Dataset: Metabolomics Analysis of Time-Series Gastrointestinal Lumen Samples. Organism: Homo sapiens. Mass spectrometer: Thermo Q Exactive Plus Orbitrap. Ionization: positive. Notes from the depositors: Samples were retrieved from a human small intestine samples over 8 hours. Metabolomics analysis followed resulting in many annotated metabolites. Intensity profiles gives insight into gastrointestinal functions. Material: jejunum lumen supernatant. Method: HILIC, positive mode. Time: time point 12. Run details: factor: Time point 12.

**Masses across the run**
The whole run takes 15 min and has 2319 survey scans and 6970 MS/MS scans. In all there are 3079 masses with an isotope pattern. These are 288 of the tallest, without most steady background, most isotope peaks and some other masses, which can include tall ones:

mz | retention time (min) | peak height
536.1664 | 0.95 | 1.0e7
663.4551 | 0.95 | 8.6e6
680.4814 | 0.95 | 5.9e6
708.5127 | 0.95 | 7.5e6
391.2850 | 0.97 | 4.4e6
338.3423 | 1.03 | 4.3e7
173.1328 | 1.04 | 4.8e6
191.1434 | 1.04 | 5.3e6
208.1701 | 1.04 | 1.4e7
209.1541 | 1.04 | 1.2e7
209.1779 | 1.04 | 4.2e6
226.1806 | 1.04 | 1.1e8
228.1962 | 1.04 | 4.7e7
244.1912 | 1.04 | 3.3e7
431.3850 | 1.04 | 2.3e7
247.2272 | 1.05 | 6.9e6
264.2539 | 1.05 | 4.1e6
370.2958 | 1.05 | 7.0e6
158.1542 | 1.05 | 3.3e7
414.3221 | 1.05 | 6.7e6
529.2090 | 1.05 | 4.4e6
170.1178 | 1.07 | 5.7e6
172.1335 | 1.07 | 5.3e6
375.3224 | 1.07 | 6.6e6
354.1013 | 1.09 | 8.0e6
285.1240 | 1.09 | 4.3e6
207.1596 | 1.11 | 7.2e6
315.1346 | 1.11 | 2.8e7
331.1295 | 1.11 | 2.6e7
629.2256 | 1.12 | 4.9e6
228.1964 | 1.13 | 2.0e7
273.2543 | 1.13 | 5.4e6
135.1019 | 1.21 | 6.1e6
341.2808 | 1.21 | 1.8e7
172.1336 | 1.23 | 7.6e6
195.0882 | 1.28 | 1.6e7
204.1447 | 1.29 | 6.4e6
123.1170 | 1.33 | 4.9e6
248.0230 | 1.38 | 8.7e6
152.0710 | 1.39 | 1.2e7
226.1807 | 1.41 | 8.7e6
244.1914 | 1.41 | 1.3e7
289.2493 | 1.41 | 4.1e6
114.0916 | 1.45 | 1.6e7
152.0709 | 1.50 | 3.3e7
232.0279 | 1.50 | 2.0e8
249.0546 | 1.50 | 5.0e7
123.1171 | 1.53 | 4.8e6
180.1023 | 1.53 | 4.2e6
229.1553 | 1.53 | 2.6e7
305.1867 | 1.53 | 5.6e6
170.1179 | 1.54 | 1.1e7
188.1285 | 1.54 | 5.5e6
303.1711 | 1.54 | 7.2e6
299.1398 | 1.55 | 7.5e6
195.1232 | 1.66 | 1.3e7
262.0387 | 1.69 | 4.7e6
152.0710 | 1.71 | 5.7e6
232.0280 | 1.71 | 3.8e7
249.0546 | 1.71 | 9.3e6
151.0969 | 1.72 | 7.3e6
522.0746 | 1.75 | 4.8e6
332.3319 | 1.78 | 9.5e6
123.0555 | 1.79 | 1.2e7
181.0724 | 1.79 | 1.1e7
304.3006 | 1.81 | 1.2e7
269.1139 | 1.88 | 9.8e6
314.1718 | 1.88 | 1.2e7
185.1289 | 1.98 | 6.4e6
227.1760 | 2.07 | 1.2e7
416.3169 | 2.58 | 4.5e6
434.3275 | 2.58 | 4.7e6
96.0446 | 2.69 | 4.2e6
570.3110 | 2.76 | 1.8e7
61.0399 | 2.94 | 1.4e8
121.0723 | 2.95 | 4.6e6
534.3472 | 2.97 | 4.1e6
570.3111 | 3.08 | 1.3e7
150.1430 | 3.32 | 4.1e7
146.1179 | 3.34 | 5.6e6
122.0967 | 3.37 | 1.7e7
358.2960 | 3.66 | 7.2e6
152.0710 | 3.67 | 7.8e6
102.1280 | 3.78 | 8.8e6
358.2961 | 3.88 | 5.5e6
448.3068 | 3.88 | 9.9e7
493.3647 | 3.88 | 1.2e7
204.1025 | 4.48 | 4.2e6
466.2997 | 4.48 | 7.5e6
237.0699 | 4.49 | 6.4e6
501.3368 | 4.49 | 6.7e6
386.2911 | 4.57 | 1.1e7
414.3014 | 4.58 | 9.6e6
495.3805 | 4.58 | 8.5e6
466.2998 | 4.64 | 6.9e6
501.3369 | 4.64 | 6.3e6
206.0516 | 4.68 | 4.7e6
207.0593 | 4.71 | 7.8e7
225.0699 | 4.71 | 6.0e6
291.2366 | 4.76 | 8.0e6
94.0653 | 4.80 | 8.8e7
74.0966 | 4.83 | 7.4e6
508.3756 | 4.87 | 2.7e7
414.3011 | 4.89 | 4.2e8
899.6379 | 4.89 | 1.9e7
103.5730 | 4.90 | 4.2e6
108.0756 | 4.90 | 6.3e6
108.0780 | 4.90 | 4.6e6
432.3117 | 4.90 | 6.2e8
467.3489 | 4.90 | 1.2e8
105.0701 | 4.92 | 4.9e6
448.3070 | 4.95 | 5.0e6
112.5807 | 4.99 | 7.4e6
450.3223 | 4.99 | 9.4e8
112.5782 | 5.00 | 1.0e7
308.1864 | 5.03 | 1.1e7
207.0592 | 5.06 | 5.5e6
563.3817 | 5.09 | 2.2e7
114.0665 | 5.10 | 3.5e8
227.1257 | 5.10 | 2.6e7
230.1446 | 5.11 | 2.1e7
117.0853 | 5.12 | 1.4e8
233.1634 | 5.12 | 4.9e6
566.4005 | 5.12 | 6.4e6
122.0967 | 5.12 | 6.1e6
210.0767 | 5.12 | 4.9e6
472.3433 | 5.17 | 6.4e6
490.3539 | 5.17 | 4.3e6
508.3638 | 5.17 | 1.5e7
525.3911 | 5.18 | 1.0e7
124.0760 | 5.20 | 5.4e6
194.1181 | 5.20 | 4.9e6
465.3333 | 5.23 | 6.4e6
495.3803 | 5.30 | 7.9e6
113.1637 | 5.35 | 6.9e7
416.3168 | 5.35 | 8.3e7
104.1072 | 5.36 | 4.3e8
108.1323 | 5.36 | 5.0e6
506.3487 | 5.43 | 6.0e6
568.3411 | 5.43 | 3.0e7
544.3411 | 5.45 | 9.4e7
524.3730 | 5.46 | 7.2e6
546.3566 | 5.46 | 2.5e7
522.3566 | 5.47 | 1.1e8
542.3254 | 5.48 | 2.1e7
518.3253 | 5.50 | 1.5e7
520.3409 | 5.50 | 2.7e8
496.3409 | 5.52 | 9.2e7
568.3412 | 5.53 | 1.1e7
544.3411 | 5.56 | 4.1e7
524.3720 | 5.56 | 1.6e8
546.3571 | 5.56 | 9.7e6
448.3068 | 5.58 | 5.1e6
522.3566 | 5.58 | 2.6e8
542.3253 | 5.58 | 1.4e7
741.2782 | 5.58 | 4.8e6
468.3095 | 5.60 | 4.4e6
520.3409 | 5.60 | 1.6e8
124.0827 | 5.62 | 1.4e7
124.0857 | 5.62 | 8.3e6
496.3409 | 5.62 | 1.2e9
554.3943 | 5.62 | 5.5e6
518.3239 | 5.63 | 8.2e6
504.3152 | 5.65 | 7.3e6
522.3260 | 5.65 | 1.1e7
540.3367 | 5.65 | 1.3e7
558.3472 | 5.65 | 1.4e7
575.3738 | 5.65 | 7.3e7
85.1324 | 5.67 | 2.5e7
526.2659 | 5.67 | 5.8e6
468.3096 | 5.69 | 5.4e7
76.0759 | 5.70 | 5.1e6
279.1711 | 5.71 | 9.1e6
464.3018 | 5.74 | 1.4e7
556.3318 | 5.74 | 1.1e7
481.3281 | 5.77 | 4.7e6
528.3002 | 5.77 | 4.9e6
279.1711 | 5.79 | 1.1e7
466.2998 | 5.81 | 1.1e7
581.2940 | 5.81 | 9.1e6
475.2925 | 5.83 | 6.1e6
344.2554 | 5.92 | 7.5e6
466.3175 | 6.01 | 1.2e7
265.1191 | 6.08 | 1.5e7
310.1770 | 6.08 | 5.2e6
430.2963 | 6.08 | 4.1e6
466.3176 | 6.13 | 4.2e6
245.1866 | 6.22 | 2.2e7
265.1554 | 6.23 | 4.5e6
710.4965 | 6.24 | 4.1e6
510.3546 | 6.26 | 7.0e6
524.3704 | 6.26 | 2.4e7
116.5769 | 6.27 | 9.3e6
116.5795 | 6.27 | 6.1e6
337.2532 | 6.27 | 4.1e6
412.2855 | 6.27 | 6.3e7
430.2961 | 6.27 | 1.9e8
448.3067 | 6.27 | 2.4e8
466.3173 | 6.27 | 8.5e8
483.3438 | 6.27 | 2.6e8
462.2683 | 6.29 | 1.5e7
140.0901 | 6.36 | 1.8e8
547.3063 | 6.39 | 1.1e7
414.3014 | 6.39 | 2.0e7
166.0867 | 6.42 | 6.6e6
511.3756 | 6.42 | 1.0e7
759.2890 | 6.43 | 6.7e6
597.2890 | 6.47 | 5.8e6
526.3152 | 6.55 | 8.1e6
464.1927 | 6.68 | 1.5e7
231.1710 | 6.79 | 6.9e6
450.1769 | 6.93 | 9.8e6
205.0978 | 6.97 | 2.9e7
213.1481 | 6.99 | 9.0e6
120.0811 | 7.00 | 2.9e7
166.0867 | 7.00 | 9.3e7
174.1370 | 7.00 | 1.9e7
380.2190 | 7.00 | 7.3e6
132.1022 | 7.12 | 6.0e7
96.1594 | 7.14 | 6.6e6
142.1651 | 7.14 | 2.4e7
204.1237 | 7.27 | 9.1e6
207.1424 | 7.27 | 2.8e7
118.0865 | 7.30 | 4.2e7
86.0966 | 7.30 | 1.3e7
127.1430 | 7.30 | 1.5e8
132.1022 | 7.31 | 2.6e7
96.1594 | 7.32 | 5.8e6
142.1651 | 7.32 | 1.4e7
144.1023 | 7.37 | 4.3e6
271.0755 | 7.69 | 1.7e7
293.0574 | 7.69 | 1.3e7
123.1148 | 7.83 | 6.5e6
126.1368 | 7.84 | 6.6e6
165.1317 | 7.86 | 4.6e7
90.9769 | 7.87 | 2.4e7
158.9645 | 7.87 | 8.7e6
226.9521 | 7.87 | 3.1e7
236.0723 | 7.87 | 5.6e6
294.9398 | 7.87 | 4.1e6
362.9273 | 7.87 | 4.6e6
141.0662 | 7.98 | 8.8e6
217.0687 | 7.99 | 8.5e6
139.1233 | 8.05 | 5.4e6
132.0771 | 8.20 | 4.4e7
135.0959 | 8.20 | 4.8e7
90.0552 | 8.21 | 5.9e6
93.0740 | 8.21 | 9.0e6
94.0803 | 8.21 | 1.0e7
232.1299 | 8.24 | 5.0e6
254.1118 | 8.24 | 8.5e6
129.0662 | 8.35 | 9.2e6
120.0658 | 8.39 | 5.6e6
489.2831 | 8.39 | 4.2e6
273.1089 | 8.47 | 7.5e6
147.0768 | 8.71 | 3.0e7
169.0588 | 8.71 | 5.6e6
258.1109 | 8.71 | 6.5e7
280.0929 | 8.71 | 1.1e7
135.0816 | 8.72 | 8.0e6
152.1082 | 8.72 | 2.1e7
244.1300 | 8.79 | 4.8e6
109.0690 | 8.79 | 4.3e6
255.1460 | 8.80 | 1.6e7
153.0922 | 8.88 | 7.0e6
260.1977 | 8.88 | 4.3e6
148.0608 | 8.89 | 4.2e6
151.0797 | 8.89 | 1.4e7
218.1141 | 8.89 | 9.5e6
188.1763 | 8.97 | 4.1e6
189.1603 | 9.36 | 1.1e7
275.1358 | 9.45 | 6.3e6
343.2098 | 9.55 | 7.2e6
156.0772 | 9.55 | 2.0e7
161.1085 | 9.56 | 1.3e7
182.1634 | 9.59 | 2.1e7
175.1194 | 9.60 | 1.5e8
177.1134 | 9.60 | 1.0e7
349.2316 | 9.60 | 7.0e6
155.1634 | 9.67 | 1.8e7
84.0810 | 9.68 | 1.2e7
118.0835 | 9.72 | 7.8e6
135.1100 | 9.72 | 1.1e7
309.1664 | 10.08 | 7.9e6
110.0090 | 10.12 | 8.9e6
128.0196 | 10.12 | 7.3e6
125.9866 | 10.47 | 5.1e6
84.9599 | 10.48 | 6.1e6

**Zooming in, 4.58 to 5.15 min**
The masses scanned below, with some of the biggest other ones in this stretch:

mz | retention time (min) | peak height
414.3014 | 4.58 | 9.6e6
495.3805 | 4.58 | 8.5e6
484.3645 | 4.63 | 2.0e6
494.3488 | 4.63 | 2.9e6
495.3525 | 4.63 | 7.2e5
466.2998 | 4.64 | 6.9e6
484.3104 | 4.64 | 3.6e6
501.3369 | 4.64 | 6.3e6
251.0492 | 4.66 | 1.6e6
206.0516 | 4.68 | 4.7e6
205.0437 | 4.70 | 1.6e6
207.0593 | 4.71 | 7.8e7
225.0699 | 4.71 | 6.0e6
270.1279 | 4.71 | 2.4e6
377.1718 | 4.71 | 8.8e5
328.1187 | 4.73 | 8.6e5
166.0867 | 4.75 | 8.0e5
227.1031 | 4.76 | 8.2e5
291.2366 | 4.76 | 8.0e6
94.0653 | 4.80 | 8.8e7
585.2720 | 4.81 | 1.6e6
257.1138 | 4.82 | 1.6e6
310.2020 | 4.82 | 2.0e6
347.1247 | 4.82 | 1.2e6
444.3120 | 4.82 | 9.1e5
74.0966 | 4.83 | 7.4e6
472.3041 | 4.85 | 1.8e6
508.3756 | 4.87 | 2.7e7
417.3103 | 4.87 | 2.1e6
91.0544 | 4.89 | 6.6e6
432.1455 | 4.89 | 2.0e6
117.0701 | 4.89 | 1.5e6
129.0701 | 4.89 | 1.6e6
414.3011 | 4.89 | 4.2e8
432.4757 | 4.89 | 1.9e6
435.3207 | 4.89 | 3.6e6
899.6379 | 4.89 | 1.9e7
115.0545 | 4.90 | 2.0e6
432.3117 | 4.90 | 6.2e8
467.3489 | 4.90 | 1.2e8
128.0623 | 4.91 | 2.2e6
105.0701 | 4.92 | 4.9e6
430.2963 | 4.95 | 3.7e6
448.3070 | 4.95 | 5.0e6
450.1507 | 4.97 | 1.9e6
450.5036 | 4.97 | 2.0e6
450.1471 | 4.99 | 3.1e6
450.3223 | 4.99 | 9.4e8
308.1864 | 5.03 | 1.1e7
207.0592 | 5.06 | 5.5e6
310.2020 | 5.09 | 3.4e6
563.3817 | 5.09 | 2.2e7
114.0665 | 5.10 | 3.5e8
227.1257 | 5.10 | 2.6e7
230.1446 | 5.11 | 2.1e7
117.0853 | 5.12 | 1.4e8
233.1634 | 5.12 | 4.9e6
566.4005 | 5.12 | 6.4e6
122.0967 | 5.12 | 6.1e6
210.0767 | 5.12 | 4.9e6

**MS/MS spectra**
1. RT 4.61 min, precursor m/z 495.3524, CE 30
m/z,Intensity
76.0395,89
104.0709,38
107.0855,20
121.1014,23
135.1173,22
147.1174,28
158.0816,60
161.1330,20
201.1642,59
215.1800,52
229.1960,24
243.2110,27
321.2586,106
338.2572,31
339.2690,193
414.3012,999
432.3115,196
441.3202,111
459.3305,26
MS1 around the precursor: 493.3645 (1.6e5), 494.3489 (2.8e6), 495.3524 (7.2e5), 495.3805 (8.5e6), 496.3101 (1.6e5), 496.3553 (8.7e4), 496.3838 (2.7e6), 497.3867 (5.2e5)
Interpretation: Likely formula C28H47NO6 ([M+H]+, ion C28H48NO6+). Class: Steroids and steroid derivatives. The selected precursor is its M+1 isotope peak. The spectrum may be mixed.

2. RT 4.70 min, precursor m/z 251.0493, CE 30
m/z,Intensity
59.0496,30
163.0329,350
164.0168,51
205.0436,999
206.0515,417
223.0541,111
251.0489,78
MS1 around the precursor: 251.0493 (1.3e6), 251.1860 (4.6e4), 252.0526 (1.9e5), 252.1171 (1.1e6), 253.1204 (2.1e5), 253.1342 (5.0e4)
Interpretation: Likely formula C11H10N2O3S ([M+H]+, ion C11H11N2O3S+).
Annotated peaks: m/z 163.0329 C8H7N2S+ (C3H4O3 lost) | m/z 164.0168 C8H6NOS+ (C3H5NO2 lost) | m/z 205.0436 C10H9N2OS+ (CH2O2 lost) | m/z 206.0515 C10H10N2OS+• | m/z 223.0541 C10H11N2O2S+ (CO lost) | m/z 251.0489 precursor

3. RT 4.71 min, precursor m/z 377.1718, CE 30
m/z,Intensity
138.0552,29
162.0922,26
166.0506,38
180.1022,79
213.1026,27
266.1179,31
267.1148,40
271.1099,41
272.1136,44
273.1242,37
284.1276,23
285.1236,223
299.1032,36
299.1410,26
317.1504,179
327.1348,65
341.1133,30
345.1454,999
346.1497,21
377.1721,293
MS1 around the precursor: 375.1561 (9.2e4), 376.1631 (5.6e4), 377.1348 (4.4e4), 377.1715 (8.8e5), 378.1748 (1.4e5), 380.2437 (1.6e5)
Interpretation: Likely formula C19H24N2O6 ([M+H]+, ion C19H25N2O6+).
Annotated peaks: m/z 180.1022 C10H14NO2+ | m/z 272.1136 C12H18NO6+ | m/z 285.1236 C16H17N2O3+ (C3H8O3 lost) | m/z 317.1504 C17H21N2O4+ (C2H4O2 lost) | m/z 327.1348 C18H19N2O4+ | m/z 345.1454 C18H21N2O5+ (CH4O lost) | m/z 377.1721 precursor

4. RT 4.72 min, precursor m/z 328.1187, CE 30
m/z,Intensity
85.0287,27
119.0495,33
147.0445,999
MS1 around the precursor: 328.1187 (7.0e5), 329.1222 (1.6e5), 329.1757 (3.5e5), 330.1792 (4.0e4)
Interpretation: Composition C18H18NO5+; not identified further.
Annotated peaks: m/z 147.0445 C9H7O2+

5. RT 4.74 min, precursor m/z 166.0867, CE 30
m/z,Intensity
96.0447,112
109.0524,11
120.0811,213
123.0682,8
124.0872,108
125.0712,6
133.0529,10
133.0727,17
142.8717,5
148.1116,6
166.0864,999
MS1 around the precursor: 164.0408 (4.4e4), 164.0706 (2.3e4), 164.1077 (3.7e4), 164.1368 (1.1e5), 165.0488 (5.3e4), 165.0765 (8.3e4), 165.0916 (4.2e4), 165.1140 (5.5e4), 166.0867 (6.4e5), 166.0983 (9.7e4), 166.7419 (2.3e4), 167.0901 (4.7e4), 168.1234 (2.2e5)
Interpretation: Likely formula C9H11NO2 ([M+H]+, ion C9H12NO2+).
Chance of each structure for C9H11NO2 [M+H]+: Phenylalanine, NC(Cc1ccccc1)C(=O)O (0.30) | 2,3,5,6-tetrahydro-1H-indole-2-carboxylic acid, O=C(O)C1CC2=CCCC=C2N1 (0.06) | other (0.64)
Annotated peaks: m/z 96.0447 C5H6NO+ (C4H6O lost) | m/z 120.0811 C8H10N+ (CH2O2 lost) | m/z 166.0864 precursor

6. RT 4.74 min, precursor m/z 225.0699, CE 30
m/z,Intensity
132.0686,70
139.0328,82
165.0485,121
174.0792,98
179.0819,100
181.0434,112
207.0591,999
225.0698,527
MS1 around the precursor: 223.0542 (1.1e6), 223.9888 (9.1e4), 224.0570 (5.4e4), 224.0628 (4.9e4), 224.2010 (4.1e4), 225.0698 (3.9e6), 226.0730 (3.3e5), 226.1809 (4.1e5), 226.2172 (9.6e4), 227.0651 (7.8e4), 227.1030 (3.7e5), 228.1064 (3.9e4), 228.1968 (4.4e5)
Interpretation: Likely formula C10H12N2O2S ([M+H]+, ion C10H13N2O2S+). Class: Benzothiazines.
Annotated peaks: m/z 139.0328 C6H7N2S+ (C4H6O2 lost) | m/z 165.0485 C8H9N2S+ (C2H4O2 lost) | m/z 179.0819 C9H11N2O2+ (CH2S lost) | m/z 181.0434 C8H9N2OS+ (C2H4O lost) | m/z 207.0591 C10H11N2OS+ (H2O lost) | m/z 225.0698 precursor

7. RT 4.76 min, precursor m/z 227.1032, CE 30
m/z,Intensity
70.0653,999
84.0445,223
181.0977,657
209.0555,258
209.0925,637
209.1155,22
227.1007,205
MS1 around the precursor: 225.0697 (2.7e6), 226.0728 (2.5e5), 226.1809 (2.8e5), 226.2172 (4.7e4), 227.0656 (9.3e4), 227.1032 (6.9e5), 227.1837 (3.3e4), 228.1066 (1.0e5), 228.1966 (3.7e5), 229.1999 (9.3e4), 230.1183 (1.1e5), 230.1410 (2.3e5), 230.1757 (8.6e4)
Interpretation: Tentatively Cyclo(Pro-Glu), O=C(O)CCC1NC(=O)C2CCCN2C1=O or a related isomer (C10H14N2O4, [M+H]+). Class: Carboxylic acids and derivatives.
Chance of each structure for C10H14N2O4 [M+H]+: Cyclo(Pro-Glu), O=C(O)CCC1NC(=O)C2CCCN2C1=O (0.35) | PyroGlu-Pro, O=C1CCC(C(=O)N2CCCC2C(=O)O)N1 (0.04) | O=C(O)C1CCC(=O)N1C(=O)C1CCCN1 (0.03) | other (0.58)
Annotated peaks: m/z 70.0653 C4H8N+ | m/z 84.0445 C4H6NO+ | m/z 181.0977 C9H13N2O2+ (CH2O2 lost) | m/z 209.0925 C10H13N2O3+ (H2O lost) | m/z 227.1007 precursor

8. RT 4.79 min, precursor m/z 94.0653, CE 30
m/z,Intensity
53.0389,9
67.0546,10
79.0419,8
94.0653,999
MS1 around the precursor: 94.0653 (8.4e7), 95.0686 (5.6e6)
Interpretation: Composition C6H8N+; not identified further. Class: Pyridines and derivatives.
Annotated peaks: m/z 53.0389 C4H5+ (C2H3N lost) | m/z 67.0546 C5H7+ (HCN lost) | m/z 79.0419 C5H5N+• | m/z 94.0653 precursor

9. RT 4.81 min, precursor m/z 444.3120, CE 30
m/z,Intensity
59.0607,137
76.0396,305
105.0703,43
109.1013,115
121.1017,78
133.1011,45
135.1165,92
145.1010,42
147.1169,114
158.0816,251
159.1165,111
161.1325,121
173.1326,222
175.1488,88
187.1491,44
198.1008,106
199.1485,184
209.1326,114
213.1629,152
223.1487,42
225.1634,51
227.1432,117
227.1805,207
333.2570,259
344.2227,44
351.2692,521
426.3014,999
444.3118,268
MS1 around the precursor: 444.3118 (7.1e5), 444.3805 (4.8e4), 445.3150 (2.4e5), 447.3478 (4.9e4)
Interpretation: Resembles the [M+H-2H2O]+ spectrum of glycocholic acid (CC(CCC(=O)NCC(=O)O)C1CCC2C3C(O)CC4CC(O)CCC4(C)C3CC(O)C12C, m/z 430.2952); the precursor differs by +CH2. Ion formula C27H42NO4+. Suggests one more CH2 (methylated form or homolog). The link is tentative.
Annotated peaks: m/z 76.0396 C2H6NO2+ | m/z 105.0703 C8H9+ | m/z 109.1013 C8H13+ | m/z 121.1017 C9H13+ | m/z 133.1011 C10H13+ | m/z 135.1165 C10H15+ | m/z 145.1010 C11H13+ | m/z 147.1169 C11H15+ | m/z 158.0816 C7H12NO3+ | m/z 159.1165 C12H15+ | m/z 161.1325 C12H17+ | m/z 173.1326 C13H17+ | m/z 175.1488 C13H19+ | m/z 187.1491 C14H19+ | m/z 199.1485 C15H19+ | m/z 209.1326 C16H17+ | m/z 223.1487 C17H19+ | m/z 225.1634 C17H21+ | m/z 227.1432 C16H19O+ | m/z 227.1805 C17H23+ | m/z 351.2692 C25H35O+ (C2H7NO3 lost) | m/z 426.3014 C27H40NO3+ (H2O lost) | m/z 444.3118 precursor

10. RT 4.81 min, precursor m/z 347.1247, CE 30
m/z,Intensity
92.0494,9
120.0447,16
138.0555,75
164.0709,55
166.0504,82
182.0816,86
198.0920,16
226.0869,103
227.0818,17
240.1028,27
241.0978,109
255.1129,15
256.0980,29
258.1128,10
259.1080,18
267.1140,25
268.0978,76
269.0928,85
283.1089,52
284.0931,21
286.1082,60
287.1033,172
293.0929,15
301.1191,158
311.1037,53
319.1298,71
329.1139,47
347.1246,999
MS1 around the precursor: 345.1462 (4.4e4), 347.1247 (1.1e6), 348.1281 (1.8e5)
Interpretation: Likely formula C17H18N2O6 ([M+H]+, ion C17H19N2O6+).
Annotated peaks: m/z 92.0494 C6H6N+ | m/z 120.0447 C7H6NO+ | m/z 138.0555 C7H8NO2+ | m/z 164.0709 C9H10NO2+ | m/z 166.0504 C8H8NO3+ | m/z 182.0816 C9H12NO3+ | m/z 198.0920 C13H12NO+ | m/z 226.0869 C14H12NO2+ | m/z 227.0818 C13H11N2O2+ | m/z 240.1028 C15H14NO2+ | m/z 241.0978 C14H13N2O2+ | m/z 255.1129 C15H15N2O2+ (C2H4O4 lost) | m/z 256.0980 C15H14NO3+ (C2H5NO3 lost) | m/z 258.1128 C15H16NO3+ (C2H3NO3 lost) | m/z 259.1080 C14H15N2O3+ (C3H4O3 lost) | m/z 267.1140 C16H15N2O2+ (CH4O4 lost) | m/z 268.0978 C16H14NO3+ (CH5NO3 lost) | m/z 269.0928 C15H13N2O3+ (C2H6O3 lost) | m/z 283.1089 C16H15N2O3+ (CH2O2 + H2O lost) | m/z 284.0931 C16H14NO4+ (CH5NO2 lost) | m/z 286.1082 C16H16NO4+ (CH3NO2 lost) | m/z 287.1033 C15H15N2O4+ (C2H4O2 lost) | m/z 293.0929 C17H13N2O3+ (3 H2O lost) | m/z 301.1191 C16H17N2O4+ (CH2O2 lost) | m/z 311.1037 C17H15N2O4+ (2 H2O lost) | m/z 319.1298 C16H19N2O5+ (CO lost) | m/z 329.1139 C17H17N2O5+ (H2O lost) | m/z 347.1246 precursor

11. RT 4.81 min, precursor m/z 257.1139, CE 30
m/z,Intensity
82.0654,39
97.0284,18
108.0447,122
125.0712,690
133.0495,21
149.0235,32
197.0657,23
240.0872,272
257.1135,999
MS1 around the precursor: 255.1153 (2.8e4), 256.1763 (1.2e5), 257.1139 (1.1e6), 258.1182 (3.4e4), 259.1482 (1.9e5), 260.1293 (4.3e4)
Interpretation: Likely formula C11H16N2O5 ([M+H]+, ion C11H17N2O5+).
Chance of each structure for C11H16N2O5 [M+H]+: 1-(beta-Ribofuranosyl)-1,4-dihydronicotinamide, NC(=O)C1=CN(C2OC(CO)C(O)C2O)C=CC1 (0.48) | NC(=O)C1=CN(C2(O)COC(CO)C2O)C=CC1 (0.03) | other (0.49)
Annotated peaks: m/z 82.0654 C5H8N+ | m/z 108.0447 C6H6NO+ | m/z 125.0712 C6H9N2O+ | m/z 149.0235 C8H5O3+ | m/z 240.0872 C11H14NO5+ (NH3 lost) | m/z 257.1135 precursor

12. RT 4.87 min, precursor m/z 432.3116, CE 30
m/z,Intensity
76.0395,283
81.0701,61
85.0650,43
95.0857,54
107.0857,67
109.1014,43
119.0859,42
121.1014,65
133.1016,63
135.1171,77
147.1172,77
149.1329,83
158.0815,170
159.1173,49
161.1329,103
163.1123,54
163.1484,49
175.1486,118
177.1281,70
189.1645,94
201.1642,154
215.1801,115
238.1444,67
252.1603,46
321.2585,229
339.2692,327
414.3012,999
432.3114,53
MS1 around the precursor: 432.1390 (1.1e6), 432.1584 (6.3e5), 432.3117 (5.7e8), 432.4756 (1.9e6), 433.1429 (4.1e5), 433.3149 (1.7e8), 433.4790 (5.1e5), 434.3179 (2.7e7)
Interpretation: Composition C26H42NO4+; not identified further. Class: Steroids and steroid derivatives. May be an in-source fragment.
Annotated peaks: m/z 76.0395 C2H6NO2+ | m/z 81.0701 C6H9+ | m/z 85.0650 C5H9O+ | m/z 95.0857 C7H11+ | m/z 107.0857 C8H11+ | m/z 109.1014 C8H13+ | m/z 119.0859 C9H11+ | m/z 121.1014 C9H13+ | m/z 133.1016 C10H13+ | m/z 135.1171 C10H15+ | m/z 147.1172 C11H15+ | m/z 149.1329 C11H17+ | m/z 158.0815 C7H12NO3+ | m/z 159.1173 C12H15+ | m/z 161.1329 C12H17+ | m/z 163.1123 C11H15O+ | m/z 163.1484 C12H19+ | m/z 175.1486 C13H19+ | m/z 177.1281 C12H17O+ | m/z 189.1645 C14H21+ | m/z 201.1642 C15H21+ | m/z 215.1801 C16H23+ | m/z 238.1444 C13H20NO3+ | m/z 252.1603 C14H22NO3+ | m/z 321.2585 C24H33+ | m/z 339.2692 C24H35O+ (C2H7NO3 lost) | m/z 414.3012 C26H40NO3+ (H2O lost) | m/z 432.3114 precursor

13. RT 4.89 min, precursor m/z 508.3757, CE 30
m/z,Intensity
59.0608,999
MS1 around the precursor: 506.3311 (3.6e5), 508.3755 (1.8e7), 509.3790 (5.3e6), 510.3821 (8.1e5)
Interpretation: Composition C28H50N3O5+; not identified further. Another ion of the same compound would help confirm this.
Annotated peaks: m/z 59.0608 C2H7N2+

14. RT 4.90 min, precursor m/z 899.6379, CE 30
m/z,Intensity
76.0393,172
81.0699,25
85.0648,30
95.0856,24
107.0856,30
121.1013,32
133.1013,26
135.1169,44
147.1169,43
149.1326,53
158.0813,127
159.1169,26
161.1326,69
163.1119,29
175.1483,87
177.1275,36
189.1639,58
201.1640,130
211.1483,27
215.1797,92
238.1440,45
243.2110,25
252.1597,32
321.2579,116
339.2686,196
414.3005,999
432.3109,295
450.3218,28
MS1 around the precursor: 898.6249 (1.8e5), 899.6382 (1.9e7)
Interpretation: Composition C52H87N2O10+; not identified further. Class: Steroids and steroid derivatives.
Annotated peaks: m/z 76.0393 C2H6NO2+ | m/z 135.1169 C10H15+ | m/z 147.1169 C11H15+ | m/z 149.1326 C11H17+ | m/z 158.0813 C7H12NO3+ | m/z 161.1326 C12H17+ | m/z 175.1483 C13H19+ | m/z 189.1639 C14H21+ | m/z 201.1640 C15H21+ | m/z 215.1797 C16H23+ | m/z 238.1440 C13H20NO3+ | m/z 321.2579 C24H33+ | m/z 339.2686 C24H35O+ | m/z 414.3005 C26H40NO3+ | m/z 432.3109 C26H42NO4+

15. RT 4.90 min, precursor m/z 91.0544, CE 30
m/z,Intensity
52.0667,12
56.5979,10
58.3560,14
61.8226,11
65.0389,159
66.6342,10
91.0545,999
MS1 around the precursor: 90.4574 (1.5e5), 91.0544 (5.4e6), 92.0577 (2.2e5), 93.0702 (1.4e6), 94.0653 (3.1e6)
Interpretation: Composition C7H7+; not identified further. This scan alone may not settle the call.
Annotated peaks: m/z 65.0389 C5H5+ (C2H2 lost) | m/z 91.0545 precursor

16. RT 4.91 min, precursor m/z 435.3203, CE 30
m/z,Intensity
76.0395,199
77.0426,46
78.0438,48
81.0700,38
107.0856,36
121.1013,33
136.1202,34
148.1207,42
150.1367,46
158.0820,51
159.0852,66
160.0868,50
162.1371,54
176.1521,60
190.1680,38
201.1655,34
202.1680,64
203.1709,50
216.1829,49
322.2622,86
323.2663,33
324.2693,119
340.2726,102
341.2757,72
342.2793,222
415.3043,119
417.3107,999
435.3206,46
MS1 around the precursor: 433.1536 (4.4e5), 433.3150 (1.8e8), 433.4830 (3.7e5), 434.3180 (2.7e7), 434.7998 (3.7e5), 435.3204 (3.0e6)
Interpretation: Mass differences fit H2O to 417.3107. By mass alone: 158.0820 C7H12NO3+, 76.0395 C2H6NO2+. Formula candidates: C23H44N2NaO4+ 0.14.

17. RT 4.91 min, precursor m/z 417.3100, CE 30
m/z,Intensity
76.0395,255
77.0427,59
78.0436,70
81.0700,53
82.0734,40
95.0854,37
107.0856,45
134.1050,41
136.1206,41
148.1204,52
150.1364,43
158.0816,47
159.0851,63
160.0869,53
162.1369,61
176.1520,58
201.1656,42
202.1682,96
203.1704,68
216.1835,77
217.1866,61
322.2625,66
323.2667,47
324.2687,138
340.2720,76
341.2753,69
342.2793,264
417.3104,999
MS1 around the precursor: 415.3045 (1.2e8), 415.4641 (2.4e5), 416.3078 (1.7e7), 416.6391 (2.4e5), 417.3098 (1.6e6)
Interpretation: By mass alone: 160.0869 C9H10N3+, 158.0816 C7H12NO3+, 107.0856 C8H11+, 95.0854 C7H11+, 81.0700 C6H9+, 76.0395 C2H6NO2+.

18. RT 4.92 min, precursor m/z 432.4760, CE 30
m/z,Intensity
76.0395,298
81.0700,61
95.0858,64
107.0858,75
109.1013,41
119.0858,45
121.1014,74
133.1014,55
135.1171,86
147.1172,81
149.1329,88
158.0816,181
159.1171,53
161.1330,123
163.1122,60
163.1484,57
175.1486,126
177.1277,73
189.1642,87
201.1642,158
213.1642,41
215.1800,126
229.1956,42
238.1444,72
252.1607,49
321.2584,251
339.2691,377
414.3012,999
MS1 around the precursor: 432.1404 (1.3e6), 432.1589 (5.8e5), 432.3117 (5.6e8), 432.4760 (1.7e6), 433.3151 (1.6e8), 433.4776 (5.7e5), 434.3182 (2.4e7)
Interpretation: By mass alone: 163.1484 C12H19+, 163.1122 C11H15O+, 161.1330 C12H17+, 159.1171 C12H15+, 158.0816 C7H12NO3+, 149.1329 C11H17+, 147.1172 C11H15+, 135.1171 C10H15+, 133.1014 C10H13+, 121.1014 C9H13+, 107.0858 C8H11+, 95.0858 C7H11+, 81.0700 C6H9+, 76.0395 C2H6NO2+. The spectrum may be mixed.

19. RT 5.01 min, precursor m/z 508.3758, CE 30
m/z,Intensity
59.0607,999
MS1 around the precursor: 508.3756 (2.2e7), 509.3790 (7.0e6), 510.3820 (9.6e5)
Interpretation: Composition C28H50N3O5+; not identified further. Another ion of the same compound would help confirm this.
Annotated peaks: m/z 59.0607 C2H7N2+

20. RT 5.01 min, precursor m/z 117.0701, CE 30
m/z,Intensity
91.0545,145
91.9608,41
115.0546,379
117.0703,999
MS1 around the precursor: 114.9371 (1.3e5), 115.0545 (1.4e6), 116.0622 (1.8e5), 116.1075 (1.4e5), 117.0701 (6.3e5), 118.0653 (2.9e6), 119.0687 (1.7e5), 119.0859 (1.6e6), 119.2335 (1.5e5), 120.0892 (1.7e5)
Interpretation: Composition C9H9+; not identified further.

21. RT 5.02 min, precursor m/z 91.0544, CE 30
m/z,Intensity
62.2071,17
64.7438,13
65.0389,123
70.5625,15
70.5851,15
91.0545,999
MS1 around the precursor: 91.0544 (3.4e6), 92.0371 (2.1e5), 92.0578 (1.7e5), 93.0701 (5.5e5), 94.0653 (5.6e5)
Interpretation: Composition C7H7+; not identified further. This scan alone may not settle the call.
Annotated peaks: m/z 65.0389 C5H5+ (C2H2 lost) | m/z 91.0545 precursor

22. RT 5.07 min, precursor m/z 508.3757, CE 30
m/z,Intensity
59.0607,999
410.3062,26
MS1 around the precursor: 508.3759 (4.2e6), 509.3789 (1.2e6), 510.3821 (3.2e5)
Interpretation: Best ion formula, uncertain: C28H50N3O5+. Another ion of the same compound would help confirm this.
Annotated peaks: m/z 59.0607 C2H7N2+

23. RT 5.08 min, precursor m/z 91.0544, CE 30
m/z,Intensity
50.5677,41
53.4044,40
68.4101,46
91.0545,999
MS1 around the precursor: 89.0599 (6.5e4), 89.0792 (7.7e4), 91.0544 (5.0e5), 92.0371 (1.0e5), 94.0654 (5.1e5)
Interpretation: Best ion formula, uncertain: C7H7+. This scan alone may not settle the call.

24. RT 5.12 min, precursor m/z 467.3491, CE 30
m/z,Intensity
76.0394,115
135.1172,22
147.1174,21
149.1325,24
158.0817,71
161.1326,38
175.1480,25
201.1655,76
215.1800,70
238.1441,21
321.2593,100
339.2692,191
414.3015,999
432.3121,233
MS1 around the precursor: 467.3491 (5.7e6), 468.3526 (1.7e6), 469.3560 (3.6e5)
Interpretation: Formula C26H43NO5, ion [M+NH4]+. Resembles Glycoursodeoxycholic acid (CC(CCC(=O)NCC(=O)O)C1CCC2C3C(O)CC4CC(O)CCC4(C)C3CCC12C) but not peak for peak; possibly an isomer. Belongs to Steroids and steroid derivatives.
Annotated peaks: m/z 76.0394 C2H6NO2+ | m/z 147.1174 C11H15+ | m/z 149.1325 C11H17+ | m/z 158.0817 C7H12NO3+ | m/z 161.1326 C12H17+ | m/z 175.1480 C13H19+ | m/z 215.1800 C16H23+ | m/z 321.2593 C24H33+ | m/z 339.2692 C24H35O+ | m/z 414.3015 C26H40NO3+ (2 H2O + NH3 lost) | m/z 432.3121 C26H42NO4+ (H2O + NH3 lost)

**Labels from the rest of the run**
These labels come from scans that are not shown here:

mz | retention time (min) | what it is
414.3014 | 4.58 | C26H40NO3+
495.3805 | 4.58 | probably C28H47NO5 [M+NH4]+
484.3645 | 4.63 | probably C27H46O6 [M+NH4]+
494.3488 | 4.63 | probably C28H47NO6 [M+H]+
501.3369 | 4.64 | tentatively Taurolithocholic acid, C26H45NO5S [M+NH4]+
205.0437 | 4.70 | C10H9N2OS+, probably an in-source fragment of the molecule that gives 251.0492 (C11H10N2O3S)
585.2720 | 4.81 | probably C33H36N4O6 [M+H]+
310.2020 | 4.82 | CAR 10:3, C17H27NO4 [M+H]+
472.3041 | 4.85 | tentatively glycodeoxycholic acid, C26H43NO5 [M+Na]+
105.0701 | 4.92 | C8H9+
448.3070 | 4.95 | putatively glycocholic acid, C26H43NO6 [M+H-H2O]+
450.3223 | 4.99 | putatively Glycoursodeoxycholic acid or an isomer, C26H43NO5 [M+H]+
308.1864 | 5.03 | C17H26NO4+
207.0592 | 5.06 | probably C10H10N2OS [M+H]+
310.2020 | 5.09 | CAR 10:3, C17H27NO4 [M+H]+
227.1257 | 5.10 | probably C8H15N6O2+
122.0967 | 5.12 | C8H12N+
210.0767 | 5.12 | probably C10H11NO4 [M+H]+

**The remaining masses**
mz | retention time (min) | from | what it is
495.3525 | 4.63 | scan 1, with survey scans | probably an isotope peak of 494.3488
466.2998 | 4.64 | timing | probably [M+H-H2O]+ of the molecule that gives 501.3369 (tentatively Taurolithocholic acid)
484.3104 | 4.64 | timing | probably [M+H]+ of the molecule that gives 501.3369 (tentatively Taurolithocholic acid)
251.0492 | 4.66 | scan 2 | probably C11H10N2O3S [M+H]+
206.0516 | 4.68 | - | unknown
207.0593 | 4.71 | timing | probably [M+H-H2O]+ of the molecule that gives 225.0699 (C10H12N2O2S)
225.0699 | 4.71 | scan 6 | probably C10H12N2O2S [M+H]+
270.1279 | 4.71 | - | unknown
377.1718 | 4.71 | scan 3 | probably C19H24N2O6 [M+H]+
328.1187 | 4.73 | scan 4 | C18H18NO5+
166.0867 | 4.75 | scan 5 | probably C9H11NO2 [M+H]+
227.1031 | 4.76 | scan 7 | tentatively Cyclo(Pro-Glu) or an isomer, C10H14N2O4 [M+H]+
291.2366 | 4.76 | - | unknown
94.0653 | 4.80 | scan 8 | C6H8N+
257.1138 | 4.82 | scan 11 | probably C11H16N2O5 [M+H]+
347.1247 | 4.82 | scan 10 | probably C17H18N2O6 [M+H]+
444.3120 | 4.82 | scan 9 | C27H42NO4+
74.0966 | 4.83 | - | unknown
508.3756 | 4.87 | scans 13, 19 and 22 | probably C28H50N3O5+
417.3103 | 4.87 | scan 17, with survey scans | probably an isotope peak of 414.3011
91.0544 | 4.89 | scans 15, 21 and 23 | probably C7H7+
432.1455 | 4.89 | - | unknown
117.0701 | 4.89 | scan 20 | probably C9H9+
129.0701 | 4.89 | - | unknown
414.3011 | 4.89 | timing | probably [M+H-2H2O]+ of the molecule that gives 467.3489 (tentatively Glycoursodeoxycholic acid or an isomer)
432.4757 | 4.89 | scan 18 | unknown
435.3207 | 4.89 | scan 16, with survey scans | probably an isotope peak of 432.3117
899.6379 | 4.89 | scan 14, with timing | probably [2M+H]+ of the molecule that gives 467.3489 (tentatively Glycoursodeoxycholic acid or an isomer)
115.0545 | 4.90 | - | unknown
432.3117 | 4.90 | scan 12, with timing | probably [M+H-H2O]+ of the molecule that gives 467.3489 (tentatively Glycoursodeoxycholic acid or an isomer)
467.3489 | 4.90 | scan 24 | tentatively Glycoursodeoxycholic acid or an isomer, C26H43NO5 [M+NH4]+
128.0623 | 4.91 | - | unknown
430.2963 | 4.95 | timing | probably [M+H-2H2O]+ of the molecule that gives 448.3070 (putatively glycocholic acid)
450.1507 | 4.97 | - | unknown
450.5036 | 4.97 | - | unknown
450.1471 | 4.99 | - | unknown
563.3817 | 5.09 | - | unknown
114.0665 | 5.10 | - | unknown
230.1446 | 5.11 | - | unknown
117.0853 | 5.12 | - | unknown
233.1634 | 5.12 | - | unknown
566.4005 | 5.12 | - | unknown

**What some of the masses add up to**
- At 4.64 min, 3 masses probably come from one molecule, tentatively Taurolithocholic acid (C26H45NO5S): 501.3369 [M+NH4]+, 484.3104 [M+H]+ and 466.2998 [M+H-H2O]+.
- At 4.66 min, 2 masses probably come from one molecule, C11H10N2O3S: 251.0492 [M+H]+ and 205.0437 fragment.
- At 4.71 min, 2 masses probably come from one molecule, C10H12N2O2S: 225.0699 [M+H]+ and 207.0593 [M+H-H2O]+.
- At 4.90 min, 4 masses probably come from one molecule, tentatively Glycoursodeoxycholic acid or an isomer (C26H43NO5): 467.3489 [M+NH4]+, 432.3117 [M+H-H2O]+, 414.3011 [M+H-2H2O]+ and 899.6379 [2M+H]+.
- At 4.95 min, 2 masses probably come from one molecule, putatively glycocholic acid (C26H43NO6): 448.3070 [M+H-H2O]+ and 430.2963 [M+H-2H2O]+.